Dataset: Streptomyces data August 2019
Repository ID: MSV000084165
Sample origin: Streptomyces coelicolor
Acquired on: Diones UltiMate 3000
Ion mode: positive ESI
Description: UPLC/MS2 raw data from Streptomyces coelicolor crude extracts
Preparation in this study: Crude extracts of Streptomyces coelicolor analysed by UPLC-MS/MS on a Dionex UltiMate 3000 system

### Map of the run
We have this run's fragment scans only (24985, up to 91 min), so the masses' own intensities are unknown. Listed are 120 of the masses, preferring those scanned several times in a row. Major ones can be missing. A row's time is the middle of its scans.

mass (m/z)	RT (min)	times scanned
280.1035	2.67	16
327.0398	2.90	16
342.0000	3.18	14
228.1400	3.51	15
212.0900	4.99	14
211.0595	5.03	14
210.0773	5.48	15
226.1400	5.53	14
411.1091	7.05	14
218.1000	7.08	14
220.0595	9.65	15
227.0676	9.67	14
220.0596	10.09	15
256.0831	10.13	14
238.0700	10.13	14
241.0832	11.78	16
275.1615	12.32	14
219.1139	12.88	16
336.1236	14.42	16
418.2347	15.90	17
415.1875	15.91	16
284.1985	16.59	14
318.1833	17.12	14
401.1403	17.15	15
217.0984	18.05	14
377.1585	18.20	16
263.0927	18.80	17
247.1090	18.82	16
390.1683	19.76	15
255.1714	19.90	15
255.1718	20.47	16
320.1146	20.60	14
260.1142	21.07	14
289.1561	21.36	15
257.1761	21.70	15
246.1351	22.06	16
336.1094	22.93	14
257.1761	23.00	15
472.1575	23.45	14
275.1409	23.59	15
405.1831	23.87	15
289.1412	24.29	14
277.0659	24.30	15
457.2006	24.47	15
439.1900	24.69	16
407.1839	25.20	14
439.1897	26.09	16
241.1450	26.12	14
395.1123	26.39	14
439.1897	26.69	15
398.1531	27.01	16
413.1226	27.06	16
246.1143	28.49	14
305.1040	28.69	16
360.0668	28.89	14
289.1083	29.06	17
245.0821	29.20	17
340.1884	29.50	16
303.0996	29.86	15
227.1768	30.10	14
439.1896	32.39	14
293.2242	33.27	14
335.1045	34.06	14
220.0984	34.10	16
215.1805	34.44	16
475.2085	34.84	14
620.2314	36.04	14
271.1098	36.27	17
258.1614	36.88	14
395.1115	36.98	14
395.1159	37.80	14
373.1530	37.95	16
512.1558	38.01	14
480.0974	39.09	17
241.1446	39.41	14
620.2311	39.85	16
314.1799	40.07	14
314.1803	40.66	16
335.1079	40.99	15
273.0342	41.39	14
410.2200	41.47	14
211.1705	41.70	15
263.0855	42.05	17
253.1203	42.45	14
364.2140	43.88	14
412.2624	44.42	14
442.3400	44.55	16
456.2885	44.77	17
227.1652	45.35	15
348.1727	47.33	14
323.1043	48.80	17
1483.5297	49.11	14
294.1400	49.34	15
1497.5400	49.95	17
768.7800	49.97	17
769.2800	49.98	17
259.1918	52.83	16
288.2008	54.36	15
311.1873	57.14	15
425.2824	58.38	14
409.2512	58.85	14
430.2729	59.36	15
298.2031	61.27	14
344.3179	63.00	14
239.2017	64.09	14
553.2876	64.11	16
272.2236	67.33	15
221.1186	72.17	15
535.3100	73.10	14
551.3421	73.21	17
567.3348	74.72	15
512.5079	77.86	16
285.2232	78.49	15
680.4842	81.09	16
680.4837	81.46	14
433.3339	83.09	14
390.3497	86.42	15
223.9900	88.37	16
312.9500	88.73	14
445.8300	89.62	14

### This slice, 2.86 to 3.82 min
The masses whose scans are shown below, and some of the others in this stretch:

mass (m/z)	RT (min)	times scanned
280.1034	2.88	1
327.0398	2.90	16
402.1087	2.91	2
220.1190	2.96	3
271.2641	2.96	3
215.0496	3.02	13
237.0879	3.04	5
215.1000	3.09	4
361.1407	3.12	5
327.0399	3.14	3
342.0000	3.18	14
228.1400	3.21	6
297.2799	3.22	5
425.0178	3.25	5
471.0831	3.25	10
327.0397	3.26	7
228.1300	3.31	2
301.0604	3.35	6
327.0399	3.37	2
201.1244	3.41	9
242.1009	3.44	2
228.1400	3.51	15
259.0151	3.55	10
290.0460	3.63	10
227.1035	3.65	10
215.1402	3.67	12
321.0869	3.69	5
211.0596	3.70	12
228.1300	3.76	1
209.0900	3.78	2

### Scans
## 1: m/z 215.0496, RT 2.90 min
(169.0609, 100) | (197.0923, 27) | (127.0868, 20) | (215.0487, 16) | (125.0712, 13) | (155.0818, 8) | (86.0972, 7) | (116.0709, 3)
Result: Tentative composition C8H11N2O3S+. Estimated probability 0.90.
Peak assignments:
  125.0712 C6H9N2O+ loss of C2H2O2S
  127.0868 C6H11N2O+ loss of C2O2S
  155.0818 C7H11N2O2+ loss of COS
  169.0609 C7H9N2O3+ loss of CH2S
  215.0487 C8H11N2O3S+ (precursor)

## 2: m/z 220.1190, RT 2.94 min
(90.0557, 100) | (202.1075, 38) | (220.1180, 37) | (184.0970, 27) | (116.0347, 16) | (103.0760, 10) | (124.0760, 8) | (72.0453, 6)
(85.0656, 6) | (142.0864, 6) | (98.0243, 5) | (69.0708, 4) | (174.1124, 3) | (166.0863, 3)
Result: [M+H]+, C9H17NO5, CC(C)(CO)C(O)C(=O)NCCC(=O)O, pantothenic acid [level 2]. Class: Organic oxygen compounds > Organooxygen compounds.
Peak assignments:
  69.0708 C5H9+
  72.0453 C3H6NO+
  85.0656 C5H9O+
  90.0557 C3H8NO2+
  98.0243 C4H4NO2+
  103.0760 C5H11O2+
  116.0347 C4H6NO3+
  124.0760 C7H10NO+
  142.0864 C7H12NO2+ loss of C2H6O3
  166.0863 C9H12NO2+ loss of 3 H2O
  174.1124 C8H16NO3+ loss of CH2O2
  184.0970 C9H14NO3+ loss of 2 H2O
  202.1075 C9H16NO4+ loss of H2O
  220.1180 C9H18NO5+ (precursor)

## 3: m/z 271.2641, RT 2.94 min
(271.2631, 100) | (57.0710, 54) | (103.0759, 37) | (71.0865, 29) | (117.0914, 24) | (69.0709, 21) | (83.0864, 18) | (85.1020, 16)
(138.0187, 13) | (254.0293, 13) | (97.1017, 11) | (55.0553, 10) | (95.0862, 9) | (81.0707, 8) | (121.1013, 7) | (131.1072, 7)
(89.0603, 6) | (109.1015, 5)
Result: Ion C17H35O2+, likely [M+H]+ of C17H34O2; structure open. Estimated probability 0.98. Class: Fatty Acyls.
Ranked candidates for C17H34O2 [M+H]+:
  Methyl hexadecanoate, CCCCCCCCCCCCCCCC(=O)OC 38%
  other 62%
Peak assignments:
  55.0553 C4H7+
  57.0710 C4H9+
  69.0709 C5H9+
  71.0865 C5H11+
  81.0707 C6H9+
  83.0864 C6H11+
  85.1020 C6H13+
  95.0862 C7H11+
  97.1017 C7H13+
  103.0759 C5H11O2+
  109.1015 C8H13+
  117.0914 C6H13O2+
  121.1013 C9H13+
  131.1072 C7H15O2+
  271.2631 C17H35O2+ (precursor)

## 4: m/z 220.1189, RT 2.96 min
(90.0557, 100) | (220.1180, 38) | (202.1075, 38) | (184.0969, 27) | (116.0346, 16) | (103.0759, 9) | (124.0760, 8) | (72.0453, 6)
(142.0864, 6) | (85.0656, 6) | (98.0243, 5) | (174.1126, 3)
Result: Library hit: pantothenic acid; C9H17NO5; [M+H]+; CC(C)(CO)C(O)C(=O)NCCC(=O)O. Compound class: Organic oxygen compounds > Organooxygen compounds.
Peak assignments:
  72.0453 C3H6NO+
  85.0656 C5H9O+
  90.0557 C3H8NO2+
  98.0243 C4H4NO2+
  103.0759 C5H11O2+
  116.0346 C4H6NO3+
  124.0760 C7H10NO+
  142.0864 C7H12NO2+ loss of C2H6O3
  174.1126 C8H16NO3+ loss of CH2O2
  184.0969 C9H14NO3+ loss of 2 H2O
  202.1075 C9H16NO4+ loss of H2O
  220.1180 C9H18NO5+ (precursor)

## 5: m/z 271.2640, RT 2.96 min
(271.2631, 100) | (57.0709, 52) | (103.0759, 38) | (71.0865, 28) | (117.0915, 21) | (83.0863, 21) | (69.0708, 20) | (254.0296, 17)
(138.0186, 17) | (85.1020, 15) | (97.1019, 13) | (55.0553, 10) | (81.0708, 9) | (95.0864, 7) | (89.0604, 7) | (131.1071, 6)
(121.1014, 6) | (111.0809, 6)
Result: Ion C17H35O2+, likely [M+H]+ of C17H34O2; structure open. Estimated probability 0.98. Class: Fatty Acyls.
Ranked candidates for C17H34O2 [M+H]+:
  Methyl hexadecanoate, CCCCCCCCCCCCCCCC(=O)OC 38%
  other 62%
Peak assignments:
  55.0553 C4H7+
  57.0709 C4H9+
  69.0708 C5H9+
  71.0865 C5H11+
  81.0708 C6H9+
  83.0863 C6H11+
  85.1020 C6H13+
  95.0864 C7H11+
  97.1019 C7H13+
  103.0759 C5H11O2+
  111.0809 C7H11O+
  117.0915 C6H13O2+
  121.1014 C9H13+
  131.1071 C7H15O2+
  271.2631 C17H35O2+ (precursor)

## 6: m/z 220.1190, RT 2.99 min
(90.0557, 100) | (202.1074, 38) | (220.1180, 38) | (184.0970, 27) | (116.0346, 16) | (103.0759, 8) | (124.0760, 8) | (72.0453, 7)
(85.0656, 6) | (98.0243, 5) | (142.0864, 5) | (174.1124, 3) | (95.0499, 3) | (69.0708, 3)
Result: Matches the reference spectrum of pantothenic acid. Formula C9H17NO5, ion [M+H]+, structure CC(C)(CO)C(O)C(=O)NCCC(=O)O. Belongs to Organic oxygen compounds / Organooxygen compounds.
Peak assignments:
  69.0708 C5H9+
  72.0453 C3H6NO+
  85.0656 C5H9O+
  90.0557 C3H8NO2+
  95.0499 C6H7O+
  98.0243 C4H4NO2+
  103.0759 C5H11O2+
  116.0346 C4H6NO3+
  124.0760 C7H10NO+
  142.0864 C7H12NO2+ loss of C2H6O3
  174.1124 C8H16NO3+ loss of CH2O2
  184.0970 C9H14NO3+ loss of 2 H2O
  202.1074 C9H16NO4+ loss of H2O
  220.1180 C9H18NO5+ (precursor)

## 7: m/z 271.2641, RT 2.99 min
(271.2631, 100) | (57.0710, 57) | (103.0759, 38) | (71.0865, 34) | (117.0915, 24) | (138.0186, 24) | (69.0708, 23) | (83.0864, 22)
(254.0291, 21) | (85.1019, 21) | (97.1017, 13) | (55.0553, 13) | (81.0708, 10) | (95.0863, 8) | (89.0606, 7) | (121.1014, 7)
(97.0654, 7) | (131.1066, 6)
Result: Ion C17H35O2+, likely [M+H]+ of C17H34O2; structure open. Estimated probability 0.98. Class: Fatty Acyls.
Ranked candidates for C17H34O2 [M+H]+:
  Methyl hexadecanoate, CCCCCCCCCCCCCCCC(=O)OC 38%
  other 62%
Peak assignments:
  55.0553 C4H7+
  57.0710 C4H9+
  69.0708 C5H9+
  71.0865 C5H11+
  81.0708 C6H9+
  83.0864 C6H11+
  85.1019 C6H13+
  95.0863 C7H11+
  97.0654 C6H9O+
  97.1017 C7H13+
  103.0759 C5H11O2+
  117.0915 C6H13O2+
  121.1014 C9H13+
  131.1066 C7H15O2+
  271.2631 C17H35O2+ (precursor)

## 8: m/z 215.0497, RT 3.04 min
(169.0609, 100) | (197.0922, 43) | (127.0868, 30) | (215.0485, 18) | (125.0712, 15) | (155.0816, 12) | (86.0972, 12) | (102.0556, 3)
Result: Tentative composition C8H11N2O3S+. Estimated probability 0.90.
Peak assignments:
  125.0712 C6H9N2O+ loss of C2H2O2S
  127.0868 C6H11N2O+ loss of C2O2S
  155.0816 C7H11N2O2+ loss of COS
  169.0609 C7H9N2O3+ loss of CH2S
  215.0485 C8H11N2O3S+ (precursor)

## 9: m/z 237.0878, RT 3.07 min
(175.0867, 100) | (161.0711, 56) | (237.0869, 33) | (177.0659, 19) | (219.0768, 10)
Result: Ion C11H13N2O4+, likely [M+H]+ of C11H12N2O4; structure open. Estimated probability 0.84.
Peak assignments:
  161.0711 C9H9N2O+ loss of C2H4O3
  175.0867 C10H11N2O+ loss of CH2O3
  177.0659 C9H9N2O2+ loss of C2H4O2
  219.0768 C11H11N2O3+ loss of H2O
  237.0869 C11H13N2O4+ (precursor)

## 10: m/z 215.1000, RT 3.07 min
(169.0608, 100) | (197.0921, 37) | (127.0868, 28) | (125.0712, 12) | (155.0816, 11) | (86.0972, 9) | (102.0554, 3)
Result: By mass alone: 169.0608 C7H9N2O3+, 86.0972 C5H12N+.

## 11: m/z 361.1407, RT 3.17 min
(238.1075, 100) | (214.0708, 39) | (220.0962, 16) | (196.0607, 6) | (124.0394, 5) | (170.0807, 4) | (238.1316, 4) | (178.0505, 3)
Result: Tentative composition C18H21N2O6+. Estimated probability 0.61.
Peak assignments:
  124.0394 C6H6NO2+
  170.0807 C8H12NO3+
  196.0607 C9H10NO4+
  214.0708 C9H12NO5+
  220.0962 C12H14NO3+
  238.1075 C12H16NO4+

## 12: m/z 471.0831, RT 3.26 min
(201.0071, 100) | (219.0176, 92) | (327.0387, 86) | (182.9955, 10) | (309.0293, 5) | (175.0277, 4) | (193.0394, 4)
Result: Tentative formulas, best first: C19H20ClN2O10+, score 0.10.

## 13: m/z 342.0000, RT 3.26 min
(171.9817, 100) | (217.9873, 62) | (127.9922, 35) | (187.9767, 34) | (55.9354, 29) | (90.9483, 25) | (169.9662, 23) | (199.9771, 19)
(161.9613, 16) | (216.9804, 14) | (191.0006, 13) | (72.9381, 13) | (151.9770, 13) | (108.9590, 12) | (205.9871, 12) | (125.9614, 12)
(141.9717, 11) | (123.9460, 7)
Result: Reads as inorganic or metal-containing ion. Estimated probability 0.80.

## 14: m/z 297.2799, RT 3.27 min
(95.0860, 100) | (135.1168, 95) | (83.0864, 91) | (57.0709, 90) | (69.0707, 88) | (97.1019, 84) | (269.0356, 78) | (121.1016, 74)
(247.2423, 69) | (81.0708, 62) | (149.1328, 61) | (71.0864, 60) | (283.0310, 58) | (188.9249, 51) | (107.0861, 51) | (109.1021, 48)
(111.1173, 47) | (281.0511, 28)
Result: Composition C19H37O2+; not identified further. Estimated probability 1.00. Class: Fatty Acyls.
Peak assignments:
  57.0709 C4H9+
  69.0707 C5H9+
  71.0864 C5H11+
  81.0708 C6H9+
  83.0864 C6H11+
  95.0860 C7H11+
  97.1019 C7H13+
  107.0861 C8H11+
  109.1021 C8H13+
  111.1173 C8H15+
  121.1016 C9H13+
  135.1168 C10H15+
  149.1328 C11H17+
  247.2423 C18H31+

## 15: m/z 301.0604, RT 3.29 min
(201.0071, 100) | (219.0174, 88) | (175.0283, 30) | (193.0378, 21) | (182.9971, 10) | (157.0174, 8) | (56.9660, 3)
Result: Tentative formulas, best first: C12H14ClN2O5+, score 0.24.

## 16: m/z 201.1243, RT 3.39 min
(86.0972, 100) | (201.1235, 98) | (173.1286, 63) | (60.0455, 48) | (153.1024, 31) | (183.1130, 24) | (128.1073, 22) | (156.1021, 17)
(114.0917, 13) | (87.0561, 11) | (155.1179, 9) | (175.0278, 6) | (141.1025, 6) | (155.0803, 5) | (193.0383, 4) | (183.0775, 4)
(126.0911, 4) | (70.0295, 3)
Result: Composition C9H17N2O3+; not identified further. Estimated probability 1.00. Class: Carboxylic acids and derivatives.
Peak assignments:
  60.0455 C2H6NO+
  86.0972 C5H12N+
  87.0561 C3H7N2O+
  114.0917 C6H12NO+ loss of C3H5NO2
  128.1073 C7H14NO+ loss of C2H3NO2
  141.1025 C7H13N2O+ loss of C2H4O2
  153.1024 C8H13N2O+ loss of CH4O2
  155.1179 C8H15N2O+ loss of CH2O2
  156.1021 C8H14NO2+ loss of CH3NO
  173.1286 C8H17N2O2+ loss of CO
  183.1130 C9H15N2O2+ loss of H2O
  201.1235 C9H17N2O3+ (precursor)

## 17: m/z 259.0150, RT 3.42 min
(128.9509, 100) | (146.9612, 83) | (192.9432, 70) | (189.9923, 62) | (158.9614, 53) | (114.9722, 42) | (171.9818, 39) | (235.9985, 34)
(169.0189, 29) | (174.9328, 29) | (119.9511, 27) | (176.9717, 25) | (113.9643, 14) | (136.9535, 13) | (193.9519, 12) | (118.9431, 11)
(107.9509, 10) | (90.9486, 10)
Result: Reads as inorganic or metal-containing ion. Estimated probability 0.80.

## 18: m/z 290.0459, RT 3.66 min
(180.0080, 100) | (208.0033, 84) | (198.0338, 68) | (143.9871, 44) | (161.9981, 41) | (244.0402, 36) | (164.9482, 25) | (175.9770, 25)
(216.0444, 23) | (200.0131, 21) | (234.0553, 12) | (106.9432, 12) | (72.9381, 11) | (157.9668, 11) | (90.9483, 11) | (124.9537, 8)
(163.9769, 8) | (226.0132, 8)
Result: Formula C9H11N3O6S ([M+H]+), rings plus double bonds: 6. No structure assigned.
Peak assignments:
  124.9537 CHO5S+
  143.9871 C3H2N3O2S+
  157.9668 C3N3O3S+
  161.9981 C3H4N3O3S+
  175.9770 C3H2N3O4S+
  180.0080 C3H6N3O4S+
  198.0338 C7H8N3O2S+ loss of C2H4O4
  200.0131 C6H6N3O3S+ loss of C3H6O3
  208.0033 C4H6N3O5S+ loss of C5H6O
  216.0444 C7H10N3O3S+ loss of C2H2O3
  226.0132 C4H8N3O6S+ loss of C5H4
  234.0553 C7H12N3O4S+ loss of C2O2
  244.0402 C8H10N3O4S+ loss of CH2O2

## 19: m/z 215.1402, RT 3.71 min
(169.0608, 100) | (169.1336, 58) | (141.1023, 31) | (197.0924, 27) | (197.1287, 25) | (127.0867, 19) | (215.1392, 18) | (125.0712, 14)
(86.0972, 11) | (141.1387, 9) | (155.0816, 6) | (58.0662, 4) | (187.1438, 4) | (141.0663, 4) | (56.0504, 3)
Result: Tentative composition C10H19N2O3+. Estimated probability 0.62.
Ranked candidates for C10H18N2O3 [M+H]+:
  CC(C)CC1NC(=O)C(C(C)O)NC1=O 14%
  3-butan-2-yl-6-(1-hydroxyethyl)piperazine-2,5-dione, CCC(C)C1NC(=O)C(C(C)O)NC1=O (in silico) 3%
  other 83%
Peak assignments:
  58.0662 C3H8N+
  86.0972 C5H12N+
  125.0712 C6H9N2O+ loss of C4H10O2
  127.0867 C6H11N2O+ loss of C4H8O2
  141.1023 C7H13N2O+ loss of C3H6O2
  141.1387 C8H17N2+ loss of C2H2O3
  155.0816 C7H11N2O2+ loss of C3H8O
  169.1336 C9H17N2O+ loss of CH2O2
  197.1287 C10H17N2O2+ loss of H2O
  215.1392 C10H19N2O3+ (precursor)

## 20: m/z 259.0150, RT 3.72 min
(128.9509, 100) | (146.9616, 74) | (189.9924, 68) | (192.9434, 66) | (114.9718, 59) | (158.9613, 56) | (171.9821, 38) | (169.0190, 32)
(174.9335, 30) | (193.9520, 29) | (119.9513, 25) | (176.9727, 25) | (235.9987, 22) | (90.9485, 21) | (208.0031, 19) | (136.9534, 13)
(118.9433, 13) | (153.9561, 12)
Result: Reads as inorganic or metal-containing ion. Estimated probability 0.80.

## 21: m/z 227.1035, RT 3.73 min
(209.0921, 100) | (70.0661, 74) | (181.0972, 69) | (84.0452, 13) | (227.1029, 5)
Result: Tentatively Cyclo(Pro-Glu), O=C(O)CCC1NC(=O)C2CCCN2C1=O or a related isomer (C10H14N2O4, [M+H]+). Estimated probability 0.59. Class: Carboxylic acids and derivatives.
Peak assignments:
  70.0661 C4H8N+
  84.0452 C4H6NO+
  181.0972 C9H13N2O2+ loss of CH2O2
  209.0921 C10H13N2O3+ loss of H2O
  227.1029 C10H15N2O4+ (precursor)

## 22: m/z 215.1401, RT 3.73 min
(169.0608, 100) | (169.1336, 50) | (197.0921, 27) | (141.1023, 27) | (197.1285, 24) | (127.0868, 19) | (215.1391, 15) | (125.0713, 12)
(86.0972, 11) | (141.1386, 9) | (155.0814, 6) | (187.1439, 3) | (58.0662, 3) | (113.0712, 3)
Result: Tentative composition C10H19N2O3+. Estimated probability 0.62.
Ranked candidates for C10H18N2O3 [M+H]+:
  CC(C)CC1NC(=O)C(C(C)O)NC1=O 14%
  3-butan-2-yl-6-(1-hydroxyethyl)piperazine-2,5-dione, CCC(C)C1NC(=O)C(C(C)O)NC1=O (in silico) 3%
  other 83%
Peak assignments:
  86.0972 C5H12N+
  125.0713 C6H9N2O+ loss of C4H10O2
  127.0868 C6H11N2O+ loss of C4H8O2
  141.1023 C7H13N2O+ loss of C3H6O2
  141.1386 C8H17N2+ loss of C2H2O3
  155.0814 C7H11N2O2+ loss of C3H8O
  169.1336 C9H17N2O+ loss of CH2O2
  197.1285 C10H17N2O2+ loss of H2O
  215.1391 C10H19N2O3+ (precursor)

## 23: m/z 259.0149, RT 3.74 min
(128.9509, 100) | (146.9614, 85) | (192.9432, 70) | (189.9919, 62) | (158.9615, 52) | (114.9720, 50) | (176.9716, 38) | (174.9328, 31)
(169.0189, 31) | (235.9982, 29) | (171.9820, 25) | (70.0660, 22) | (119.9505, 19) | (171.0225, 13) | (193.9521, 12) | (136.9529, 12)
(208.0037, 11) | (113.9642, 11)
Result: Reads as inorganic or metal-containing ion. Estimated probability 0.80.

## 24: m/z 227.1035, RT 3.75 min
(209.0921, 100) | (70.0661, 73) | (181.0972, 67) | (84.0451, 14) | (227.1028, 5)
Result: Tentatively Cyclo(Pro-Glu), O=C(O)CCC1NC(=O)C2CCCN2C1=O or a related isomer (C10H14N2O4, [M+H]+). Estimated probability 0.59. Class: Carboxylic acids and derivatives.
Peak assignments:
  70.0661 C4H8N+
  84.0451 C4H6NO+
  181.0972 C9H13N2O2+ loss of CH2O2
  209.0921 C10H13N2O3+ loss of H2O
  227.1028 C10H15N2O4+ (precursor)

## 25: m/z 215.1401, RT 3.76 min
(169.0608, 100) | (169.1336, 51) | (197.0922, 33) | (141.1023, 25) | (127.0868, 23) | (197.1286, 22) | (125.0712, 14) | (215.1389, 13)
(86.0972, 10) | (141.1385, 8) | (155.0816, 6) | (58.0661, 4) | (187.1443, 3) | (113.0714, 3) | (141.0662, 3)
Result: Tentative composition C10H19N2O3+. Estimated probability 0.62.
Ranked candidates for C10H18N2O3 [M+H]+:
  CC(C)CC1NC(=O)C(C(C)O)NC1=O 14%
  3-butan-2-yl-6-(1-hydroxyethyl)piperazine-2,5-dione, CCC(C)C1NC(=O)C(C(C)O)NC1=O (in silico) 3%
  other 83%
Peak assignments:
  86.0972 C5H12N+
  125.0712 C6H9N2O+ loss of C4H10O2
  127.0868 C6H11N2O+ loss of C4H8O2
  141.1023 C7H13N2O+ loss of C3H6O2
  141.1385 C8H17N2+ loss of C2H2O3
  155.0816 C7H11N2O2+ loss of C3H8O
  169.1336 C9H17N2O+ loss of CH2O2
  197.1286 C10H17N2O2+ loss of H2O
  215.1389 C10H19N2O3+ (precursor)

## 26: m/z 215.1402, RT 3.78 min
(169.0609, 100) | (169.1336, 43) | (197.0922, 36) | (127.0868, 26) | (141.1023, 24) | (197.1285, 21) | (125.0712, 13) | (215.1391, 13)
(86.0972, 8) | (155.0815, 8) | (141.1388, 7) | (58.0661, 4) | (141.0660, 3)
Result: Tentative composition C10H19N2O3+.

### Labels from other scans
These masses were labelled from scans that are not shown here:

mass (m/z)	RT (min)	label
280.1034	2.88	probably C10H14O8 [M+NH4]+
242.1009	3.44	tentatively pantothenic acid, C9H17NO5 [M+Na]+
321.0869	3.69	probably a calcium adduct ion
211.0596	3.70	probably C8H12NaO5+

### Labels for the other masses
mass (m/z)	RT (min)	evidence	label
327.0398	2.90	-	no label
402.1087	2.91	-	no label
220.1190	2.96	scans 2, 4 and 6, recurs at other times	putatively pantothenic acid, C9H17NO5 [M+H]+ (perhaps background, or a peak's tail)
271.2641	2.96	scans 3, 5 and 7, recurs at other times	probably C17H34O2 [M+H]+ (perhaps background, or a peak's tail)
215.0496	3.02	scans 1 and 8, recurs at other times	tentatively C8H11N2O3S+ (perhaps background, or a peak's tail)
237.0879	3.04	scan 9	probably C11H12N2O4 [M+H]+
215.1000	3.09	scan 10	no label
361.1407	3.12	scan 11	tentatively C18H21N2O6+
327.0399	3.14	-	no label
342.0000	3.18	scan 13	probably an inorganic or metal-containing ion
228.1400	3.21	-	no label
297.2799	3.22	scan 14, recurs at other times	C19H37O2+ (perhaps background, or a peak's tail)
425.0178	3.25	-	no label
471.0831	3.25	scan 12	no label
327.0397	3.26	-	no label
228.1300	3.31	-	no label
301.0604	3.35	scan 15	no label
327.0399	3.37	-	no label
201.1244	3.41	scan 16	C9H17N2O3+
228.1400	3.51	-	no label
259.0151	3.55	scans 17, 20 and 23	probably an inorganic or metal-containing ion
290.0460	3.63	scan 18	probably C9H11N3O6S [M+H]+
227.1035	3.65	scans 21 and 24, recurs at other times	tentatively Cyclo(Pro-Glu) or an isomer, C10H14N2O4 [M+H]+ (perhaps background, or a peak's tail)
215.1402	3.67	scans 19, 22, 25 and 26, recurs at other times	tentatively C10H19N2O3+ (perhaps background, or a peak's tail)
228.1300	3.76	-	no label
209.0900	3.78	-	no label